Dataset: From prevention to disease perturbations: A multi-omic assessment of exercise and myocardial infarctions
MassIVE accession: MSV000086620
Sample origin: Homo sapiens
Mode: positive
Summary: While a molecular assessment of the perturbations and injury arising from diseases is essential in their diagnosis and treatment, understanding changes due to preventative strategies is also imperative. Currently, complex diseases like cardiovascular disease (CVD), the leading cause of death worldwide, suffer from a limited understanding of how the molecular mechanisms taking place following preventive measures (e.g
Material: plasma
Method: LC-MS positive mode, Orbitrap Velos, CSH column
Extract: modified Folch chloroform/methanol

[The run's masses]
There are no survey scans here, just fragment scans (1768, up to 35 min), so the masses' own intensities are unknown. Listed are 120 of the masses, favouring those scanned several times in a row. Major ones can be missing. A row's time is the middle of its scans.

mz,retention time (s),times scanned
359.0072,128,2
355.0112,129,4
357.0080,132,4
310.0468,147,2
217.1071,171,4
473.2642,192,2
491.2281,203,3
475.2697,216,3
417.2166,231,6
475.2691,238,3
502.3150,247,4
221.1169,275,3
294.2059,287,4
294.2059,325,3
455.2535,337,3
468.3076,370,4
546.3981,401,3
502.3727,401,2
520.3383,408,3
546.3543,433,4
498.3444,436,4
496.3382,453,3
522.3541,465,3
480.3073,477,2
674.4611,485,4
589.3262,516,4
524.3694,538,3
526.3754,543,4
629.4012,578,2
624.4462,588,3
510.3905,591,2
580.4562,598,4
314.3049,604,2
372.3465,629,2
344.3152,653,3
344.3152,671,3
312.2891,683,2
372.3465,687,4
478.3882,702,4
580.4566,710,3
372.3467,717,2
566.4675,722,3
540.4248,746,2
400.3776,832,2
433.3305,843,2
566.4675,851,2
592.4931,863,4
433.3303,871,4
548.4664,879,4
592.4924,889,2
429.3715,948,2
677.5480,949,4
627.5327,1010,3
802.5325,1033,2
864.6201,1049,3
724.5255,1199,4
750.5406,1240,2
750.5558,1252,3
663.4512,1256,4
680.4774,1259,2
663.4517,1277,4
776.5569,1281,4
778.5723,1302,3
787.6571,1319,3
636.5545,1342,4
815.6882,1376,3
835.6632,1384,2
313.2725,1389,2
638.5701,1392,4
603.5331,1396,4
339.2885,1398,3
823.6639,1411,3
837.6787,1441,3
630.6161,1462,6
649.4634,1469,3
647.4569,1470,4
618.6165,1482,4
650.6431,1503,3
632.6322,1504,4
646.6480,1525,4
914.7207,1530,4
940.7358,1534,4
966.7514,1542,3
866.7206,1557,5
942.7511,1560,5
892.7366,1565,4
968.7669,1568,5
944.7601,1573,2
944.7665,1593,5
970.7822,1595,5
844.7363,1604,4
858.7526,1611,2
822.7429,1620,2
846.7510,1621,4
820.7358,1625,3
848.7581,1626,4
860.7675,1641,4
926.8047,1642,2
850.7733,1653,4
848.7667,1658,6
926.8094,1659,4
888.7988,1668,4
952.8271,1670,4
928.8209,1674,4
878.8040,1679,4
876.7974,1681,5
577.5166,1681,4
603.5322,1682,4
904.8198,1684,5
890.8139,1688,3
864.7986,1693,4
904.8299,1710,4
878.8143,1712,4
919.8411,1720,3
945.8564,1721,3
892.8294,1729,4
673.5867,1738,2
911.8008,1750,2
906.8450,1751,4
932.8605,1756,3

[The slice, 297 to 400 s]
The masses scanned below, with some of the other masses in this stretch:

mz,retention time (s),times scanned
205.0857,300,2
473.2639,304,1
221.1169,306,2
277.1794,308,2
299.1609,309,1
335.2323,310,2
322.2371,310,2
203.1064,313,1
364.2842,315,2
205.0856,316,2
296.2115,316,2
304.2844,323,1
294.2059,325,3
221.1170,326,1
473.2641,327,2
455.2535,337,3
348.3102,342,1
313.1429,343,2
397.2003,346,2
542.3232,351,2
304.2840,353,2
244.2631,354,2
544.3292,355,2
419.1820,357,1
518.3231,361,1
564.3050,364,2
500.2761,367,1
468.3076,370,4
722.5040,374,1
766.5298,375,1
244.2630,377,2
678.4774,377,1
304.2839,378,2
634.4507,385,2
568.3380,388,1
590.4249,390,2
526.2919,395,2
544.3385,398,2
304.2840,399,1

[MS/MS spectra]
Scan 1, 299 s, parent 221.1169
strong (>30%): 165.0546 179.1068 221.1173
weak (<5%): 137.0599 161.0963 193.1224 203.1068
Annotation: The ion is C13H17O3+.
Peaks:
- 165.0546: C9H9O3+ (loss of C4H8)
- 179.1068: C11H15O2+ (loss of C2H2O)
- 193.1224: C12H17O2+ (loss of CO)
- 203.1068: C13H15O2+ (loss of H2O)
- 221.1173: C13H17O3+ precursor

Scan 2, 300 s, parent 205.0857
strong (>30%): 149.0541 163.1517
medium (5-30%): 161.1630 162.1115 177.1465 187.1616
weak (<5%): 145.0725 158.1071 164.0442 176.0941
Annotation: Tentative composition C12H13O3+. A better scan would help confirm this. Some main peaks are unassigned, so the spectrum may be mixed.

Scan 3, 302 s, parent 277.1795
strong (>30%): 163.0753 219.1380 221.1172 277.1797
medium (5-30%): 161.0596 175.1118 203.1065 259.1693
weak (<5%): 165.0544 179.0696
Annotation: The ion is C17H25O3+.
Peaks:
- 161.0596: C10H9O2+
- 163.0753: C10H11O2+
- 165.0544: C9H9O3+
- 175.1118: C12H15O+
- 179.0696: C10H11O3+ (loss of C7H14)
- 203.1065: C13H15O2+ (loss of C4H10O)
- 219.1380: C14H19O2+ (loss of C3H6O)
- 221.1172: C13H17O3+ (loss of C4H8)
- 259.1693: C17H23O2+ (loss of H2O)
- 277.1797: C17H25O3+ precursor

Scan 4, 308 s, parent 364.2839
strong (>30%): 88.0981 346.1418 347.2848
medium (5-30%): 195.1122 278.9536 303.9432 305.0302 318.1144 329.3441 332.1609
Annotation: The ion is C22H38NO3+. A better scan would help confirm this. Some main peaks are unassigned, so the spectrum may be mixed.

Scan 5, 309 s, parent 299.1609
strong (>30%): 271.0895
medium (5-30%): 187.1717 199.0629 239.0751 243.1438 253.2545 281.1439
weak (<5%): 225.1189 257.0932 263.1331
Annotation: Tentative composition C17H24NaO3+. Another ion of the same compound would help confirm this. Some main peaks are unassigned, so the spectrum may be mixed.

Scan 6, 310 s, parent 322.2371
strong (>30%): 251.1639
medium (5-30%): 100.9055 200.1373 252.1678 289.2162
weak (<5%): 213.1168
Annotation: Tentative composition C19H32NO3+.
Peaks:
- 251.1639: C15H23O3+ (loss of C4H9N)

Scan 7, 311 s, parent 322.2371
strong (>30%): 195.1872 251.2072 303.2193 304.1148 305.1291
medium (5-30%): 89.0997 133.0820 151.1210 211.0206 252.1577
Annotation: Tentative composition C19H32NO3+.

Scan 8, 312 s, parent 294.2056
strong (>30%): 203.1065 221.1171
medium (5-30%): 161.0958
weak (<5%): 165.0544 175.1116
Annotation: The ion is C17H28NO3+. Likely class: Benzene and substituted derivatives.
Peaks:
- 161.0958: C11H13O+
- 221.1171: C13H17O3+ (loss of C4H11N)

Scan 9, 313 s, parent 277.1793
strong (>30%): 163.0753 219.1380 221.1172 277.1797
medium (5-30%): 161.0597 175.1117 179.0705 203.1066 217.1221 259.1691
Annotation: The ion is C17H25O3+.
Peaks:
- 161.0597: C10H9O2+
- 163.0753: C10H11O2+
- 175.1117: C12H15O+
- 179.0705: C10H11O3+ (loss of C7H14)
- 203.1066: C13H15O2+ (loss of C4H10O)
- 217.1221: C14H17O2+ (loss of C3H8O)
- 219.1380: C14H19O2+ (loss of C3H6O)
- 221.1172: C13H17O3+ (loss of C4H8)
- 259.1691: C17H23O2+ (loss of H2O)
- 277.1797: C17H25O3+ precursor

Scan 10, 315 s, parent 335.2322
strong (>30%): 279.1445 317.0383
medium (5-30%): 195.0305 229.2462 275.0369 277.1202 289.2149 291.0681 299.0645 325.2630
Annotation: Tentative composition C19H31N2O3+. A better scan would help confirm this. Some main peaks are unassigned, so the spectrum may be mixed.

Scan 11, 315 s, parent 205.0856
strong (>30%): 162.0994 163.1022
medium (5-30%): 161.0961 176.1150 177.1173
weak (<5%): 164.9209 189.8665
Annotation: Tentative composition C12H13O3+. A better scan would help confirm this.

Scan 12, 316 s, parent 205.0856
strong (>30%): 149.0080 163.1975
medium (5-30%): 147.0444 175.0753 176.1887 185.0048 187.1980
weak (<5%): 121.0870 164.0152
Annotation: Tentative composition C12H13O3+. A better scan would help confirm this. Some main peaks are unassigned, so the spectrum may be mixed.

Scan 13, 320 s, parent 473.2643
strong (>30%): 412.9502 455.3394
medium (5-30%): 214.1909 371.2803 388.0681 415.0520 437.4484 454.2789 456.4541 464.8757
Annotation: Tentative composition C26H37N2O6+. A better scan would help confirm this. Some main peaks are unassigned, so the spectrum may be mixed.

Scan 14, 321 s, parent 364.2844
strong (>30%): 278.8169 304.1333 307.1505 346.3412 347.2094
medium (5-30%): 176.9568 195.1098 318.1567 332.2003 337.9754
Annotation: Tentative composition C22H38NO3+. A better scan would help confirm this. Some main peaks are unassigned, so the spectrum may be mixed.

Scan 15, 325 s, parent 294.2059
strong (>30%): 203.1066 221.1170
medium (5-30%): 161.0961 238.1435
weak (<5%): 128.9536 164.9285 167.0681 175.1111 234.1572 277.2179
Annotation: The ion is C17H28NO3+. Another ion of the same compound would help confirm this.
Peaks:
- 161.0961: C11H13O+
- 221.1170: C13H17O3+ (loss of C4H11N)
- 238.1435: C13H20NO3+ (loss of C4H8)

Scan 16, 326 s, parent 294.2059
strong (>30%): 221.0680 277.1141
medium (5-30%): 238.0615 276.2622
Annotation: Tentative composition C17H28NO3+. A better scan would help confirm this. Some main peaks are unassigned, so the spectrum may be mixed.

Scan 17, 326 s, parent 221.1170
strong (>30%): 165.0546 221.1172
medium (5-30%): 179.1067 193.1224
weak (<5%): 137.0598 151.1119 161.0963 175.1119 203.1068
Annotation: The ion is C13H17O3+.
Peaks:
- 137.0598: C8H9O2+ (loss of C5H8O)
- 165.0546: C9H9O3+ (loss of C4H8)
- 179.1067: C11H15O2+ (loss of C2H2O)
- 193.1224: C12H17O2+ (loss of CO)
- 203.1068: C13H15O2+ (loss of H2O)
- 221.1172: C13H17O3+ precursor

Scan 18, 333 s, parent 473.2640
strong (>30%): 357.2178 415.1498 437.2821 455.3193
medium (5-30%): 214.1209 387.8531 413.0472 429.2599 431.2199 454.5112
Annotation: Tentative composition C26H37N2O6+. A better scan would help confirm this. Some main peaks are unassigned, so the spectrum may be mixed.

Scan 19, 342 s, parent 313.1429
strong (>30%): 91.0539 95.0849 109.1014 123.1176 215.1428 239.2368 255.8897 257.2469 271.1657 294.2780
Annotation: The ion is C19H21O4+. A better scan would help confirm this.

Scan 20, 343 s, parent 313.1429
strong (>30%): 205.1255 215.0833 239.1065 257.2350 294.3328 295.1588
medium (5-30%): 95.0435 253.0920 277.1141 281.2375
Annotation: Tentative composition C19H21O4+. A better scan would help confirm this. Some main peaks are unassigned, so the spectrum may be mixed.

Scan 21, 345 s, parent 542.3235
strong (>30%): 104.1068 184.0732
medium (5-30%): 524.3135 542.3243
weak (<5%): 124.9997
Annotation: Lipid: LPC 20:5 (C28H48NO7P, [M+H]+). The chain is known only by its carbons and double bonds.
Peaks:
- 104.1068: C5H14NO+
- 184.0732: C5H15NO4P+
- 524.3135: C28H47NO6P+ (loss of H2O)
- 542.3243: C28H49NO7P+ precursor

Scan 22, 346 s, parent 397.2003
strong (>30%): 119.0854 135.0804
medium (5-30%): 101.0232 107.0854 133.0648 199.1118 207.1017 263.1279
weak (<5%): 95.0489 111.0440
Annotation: Tentative composition C24H29O5+.
Peaks:
- 95.0489: C6H7O+
- 101.0232: C4H5O3+
- 107.0854: C8H11+
- 111.0440: C6H7O2+
- 119.0854: C9H11+
- 133.0648: C9H9O+
- 135.0804: C9H11O+
- 199.1118: C14H15O+
- 207.1017: C12H15O3+
- 263.1279: C15H19O4+
Chance of each structure for C24H30O6 [M+H-H2O]+:
- Dimethyldibenzylidene sorbitol, Cc1ccc(C2OC3COC(c4ccc(C)c(C)c4)OC3C(C(O)CO)O2)cc1C: 0.10
- Cc1cc(C)cc(C2OC3COC(c4cc(C)cc(C)c4)OC3C(C(O)CO)O2)c1: 0.03
- other: 0.87

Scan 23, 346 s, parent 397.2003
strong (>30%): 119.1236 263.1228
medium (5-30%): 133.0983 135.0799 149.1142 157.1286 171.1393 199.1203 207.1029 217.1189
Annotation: Tentative composition C24H29O5+. A better scan would help confirm this. Some main peaks are unassigned, so the spectrum may be mixed.

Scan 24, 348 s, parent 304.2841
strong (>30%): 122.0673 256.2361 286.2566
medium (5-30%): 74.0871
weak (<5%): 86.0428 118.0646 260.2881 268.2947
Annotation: Tentative composition C17H38NO3+. A better scan would help confirm this. Some main peaks are unassigned, so the spectrum may be mixed.

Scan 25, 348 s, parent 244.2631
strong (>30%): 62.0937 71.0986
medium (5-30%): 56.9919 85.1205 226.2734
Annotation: Tentative composition C15H34NO+. A better scan would help confirm this. Some main peaks are unassigned, so the spectrum may be mixed.

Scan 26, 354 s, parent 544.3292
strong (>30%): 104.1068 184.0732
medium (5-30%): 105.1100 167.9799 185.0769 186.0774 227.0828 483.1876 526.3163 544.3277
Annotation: Probably LPC 20:5, C28H48NO7P, as [M+H]+. What was isolated is the M+2 isotope of that ion.

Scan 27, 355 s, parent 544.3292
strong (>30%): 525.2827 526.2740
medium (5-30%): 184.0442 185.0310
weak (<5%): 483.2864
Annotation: The ion is C28H49NO7P+. What was isolated is the M+2 isotope of that ion.

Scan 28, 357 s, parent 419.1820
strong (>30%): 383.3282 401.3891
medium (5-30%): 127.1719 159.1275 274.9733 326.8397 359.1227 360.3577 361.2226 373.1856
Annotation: Tentative composition C24H28NaO5+. Another ion of the same compound would help confirm this. Some main peaks are unassigned, so the spectrum may be mixed.

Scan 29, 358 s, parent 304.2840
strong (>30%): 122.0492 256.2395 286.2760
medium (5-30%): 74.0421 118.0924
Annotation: Tentative composition C17H38NO3+.

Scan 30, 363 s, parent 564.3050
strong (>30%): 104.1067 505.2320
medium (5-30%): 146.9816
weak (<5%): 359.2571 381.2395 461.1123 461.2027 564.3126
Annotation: Probably LPC 20:5, C28H48NO7P, as [M+Na]+.
Peaks:
- 104.1067: C5H14NO+
- 146.9816: C2H5NaO4P+
- 505.2320: C25H39NaO7P+ (loss of C3H9N)

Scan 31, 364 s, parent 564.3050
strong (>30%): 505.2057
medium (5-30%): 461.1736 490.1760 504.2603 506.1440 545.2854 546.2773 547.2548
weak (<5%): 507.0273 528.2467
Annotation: The ion is C28H48NNaO7P+. A better scan would help confirm this. Some main peaks are unassigned, so the spectrum may be mixed.

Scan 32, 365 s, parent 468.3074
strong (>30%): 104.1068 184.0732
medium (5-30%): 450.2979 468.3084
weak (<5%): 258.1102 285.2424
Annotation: Lipid: LPC 14:0 (C22H46NO7P, [M+H]+).
Peaks:
- 104.1068: C5H14NO+
- 184.0732: C5H15NO4P+
- 285.2424: C17H33O3+
- 450.2979: C22H45NO6P+ (loss of H2O)
- 468.3084: C22H47NO7P+ precursor

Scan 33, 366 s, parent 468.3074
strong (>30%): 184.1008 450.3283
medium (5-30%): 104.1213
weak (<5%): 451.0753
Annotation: The ion is C22H47NO7P+. A better scan would help confirm this. Some main peaks are unassigned, so the spectrum may be mixed.

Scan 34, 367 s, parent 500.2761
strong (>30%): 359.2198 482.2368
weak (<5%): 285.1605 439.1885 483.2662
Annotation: The ion is C25H43NO7P+. A better scan would help confirm this. Some main peaks are unassigned, so the spectrum may be mixed.

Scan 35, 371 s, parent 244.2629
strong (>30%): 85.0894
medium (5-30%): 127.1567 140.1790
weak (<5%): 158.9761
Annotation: Ion C15H34NO+, likely [M+H]+ of C15H33NO; structure open. A better scan would help confirm this.

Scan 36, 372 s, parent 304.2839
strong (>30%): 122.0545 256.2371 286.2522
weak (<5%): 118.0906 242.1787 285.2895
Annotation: Tentative composition C17H38NO3+. A better scan would help confirm this.

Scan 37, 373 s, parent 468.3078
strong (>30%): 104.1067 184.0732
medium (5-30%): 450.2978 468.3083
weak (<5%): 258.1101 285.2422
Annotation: Fragments are those of a lysophosphatidylcholine. Mass fits LPC 14:0, C22H46NO7P, as [M+H]+. The spectrum gives chain length, not branching or attachment site.
Peaks:
- 104.1067: C5H14NO+
- 184.0732: C5H15NO4P+
- 285.2422: C17H33O3+
- 450.2978: C22H45NO6P+ (loss of H2O)
- 468.3083: C22H47NO7P+ precursor

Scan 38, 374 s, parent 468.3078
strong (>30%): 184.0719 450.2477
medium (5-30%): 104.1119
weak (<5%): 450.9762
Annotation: Tentative composition C22H47NO7P+. Some main peaks are unassigned, so the spectrum may be mixed.

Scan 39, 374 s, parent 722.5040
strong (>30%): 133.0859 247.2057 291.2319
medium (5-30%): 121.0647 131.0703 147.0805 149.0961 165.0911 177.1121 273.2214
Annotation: [M+NH4]+ of C37H68O12; a weak lead is CCCCCCCCCc1ccc(OCCOCCOCCOCCOCCOCCOCCOCCOCCOCCOCCO)cc1 or something close to it. Likely class: Phenol ethers.
Peaks:
- 121.0647: C8H9O+
- 131.0703: C6H11O3+
- 133.0859: C6H13O3+
- 147.0805: C10H11O+
- 149.0961: C10H13O+
- 165.0911: C10H13O2+
- 177.1121: C8H17O4+
- 247.2057: C17H27O+
- 273.2214: C19H29O+
- 291.2319: C19H31O2+
Chance of each structure for C37H68O12 [M+NH4]+:
- CCCCCCCCCc1ccc(OCCOCCOCCOCCOCCOCCOCCOCCOCCOCCOCCO)cc1: 0.39
- CCCCCCC(C)(C)c1ccc(OCCOCCOCCOCCOCCOCCOCCOCCOCCOCCOCCO)cc1: 0.05
- CCC(C)CCC(CC)c1ccc(OCCOCCOCCOCCOCCOCCOCCOCCOCCOCCOCCO)cc1: 0.05
- CCCCCC(C)(CC)c1ccc(OCCOCCOCCOCCOCCOCCOCCOCCOCCOCCOCCO)cc1: 0.04
- other: 0.47

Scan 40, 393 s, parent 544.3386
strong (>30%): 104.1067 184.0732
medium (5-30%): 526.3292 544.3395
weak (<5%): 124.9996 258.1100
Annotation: Lipid: LPC 20:4 (C28H50NO7P, [M+H]+).
Peaks:
- 104.1067: C5H14NO+
- 184.0732: C5H15NO4P+
- 526.3292: C28H49NO6P+ (loss of H2O)
- 544.3395: C28H51NO7P+ precursor

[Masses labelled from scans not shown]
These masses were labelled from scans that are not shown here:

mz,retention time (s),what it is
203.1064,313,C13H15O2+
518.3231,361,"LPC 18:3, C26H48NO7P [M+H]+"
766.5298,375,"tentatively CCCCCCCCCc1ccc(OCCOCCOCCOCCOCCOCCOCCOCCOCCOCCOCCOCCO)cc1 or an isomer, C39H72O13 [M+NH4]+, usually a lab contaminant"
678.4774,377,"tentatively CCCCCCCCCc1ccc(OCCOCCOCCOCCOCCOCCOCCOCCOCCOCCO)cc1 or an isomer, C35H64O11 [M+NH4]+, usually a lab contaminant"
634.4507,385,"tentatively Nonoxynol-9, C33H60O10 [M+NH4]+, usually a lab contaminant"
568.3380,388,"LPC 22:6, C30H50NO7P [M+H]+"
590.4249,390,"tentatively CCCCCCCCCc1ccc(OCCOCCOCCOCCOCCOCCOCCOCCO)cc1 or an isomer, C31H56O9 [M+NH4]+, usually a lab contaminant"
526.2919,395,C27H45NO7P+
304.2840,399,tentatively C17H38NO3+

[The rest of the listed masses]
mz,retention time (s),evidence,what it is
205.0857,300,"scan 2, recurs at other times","tentatively C12H13O3+ (the spectrum may be mixed) (perhaps background, or a peak's tail)"
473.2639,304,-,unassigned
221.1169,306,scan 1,C13H17O3+
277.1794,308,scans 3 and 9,C17H25O3+
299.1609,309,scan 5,tentatively C17H24NaO3+ (the spectrum may be mixed)
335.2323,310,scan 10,tentatively C19H31N2O3+ (the spectrum may be mixed)
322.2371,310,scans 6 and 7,tentatively C19H32NO3+
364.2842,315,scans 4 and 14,probably C22H38NO3+ (the spectrum may be mixed)
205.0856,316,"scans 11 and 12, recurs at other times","tentatively C12H13O3+ (perhaps background, or a peak's tail)"
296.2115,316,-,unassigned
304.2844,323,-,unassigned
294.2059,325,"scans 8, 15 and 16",C17H28NO3+
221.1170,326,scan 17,C13H17O3+
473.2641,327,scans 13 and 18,tentatively C26H37N2O6+ (the spectrum may be mixed)
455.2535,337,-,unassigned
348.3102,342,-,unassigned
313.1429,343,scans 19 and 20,probably C19H21O4+
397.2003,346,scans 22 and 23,tentatively C24H29O5+
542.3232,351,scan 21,"LPC 20:5, C28H48NO7P [M+H]+"
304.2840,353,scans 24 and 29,tentatively C17H38NO3+ (the spectrum may be mixed)
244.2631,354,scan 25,tentatively C15H34NO+ (the spectrum may be mixed)
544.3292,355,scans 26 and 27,perhaps an isotope peak of C28H49NO7P+
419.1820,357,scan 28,tentatively C24H28NaO5+ (the spectrum may be mixed)
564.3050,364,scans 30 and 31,"likely LPC 20:5, C28H48NO7P [M+Na]+"
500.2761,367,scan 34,probably C25H43NO7P+ (the spectrum may be mixed)
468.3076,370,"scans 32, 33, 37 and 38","LPC 14:0, C22H46NO7P [M+H]+"
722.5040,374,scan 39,"tentatively CCCCCCCCCc1ccc(OCCOCCOCCOCCOCCOCCOCCOCCOCCOCCOCCO)cc1 or an isomer, C37H68O12 [M+NH4]+, usually a lab contaminant"
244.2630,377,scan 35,probably C15H33NO [M+H]+
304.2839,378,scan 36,tentatively C17H38NO3+
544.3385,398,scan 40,"LPC 20:4, C28H50NO7P [M+H]+"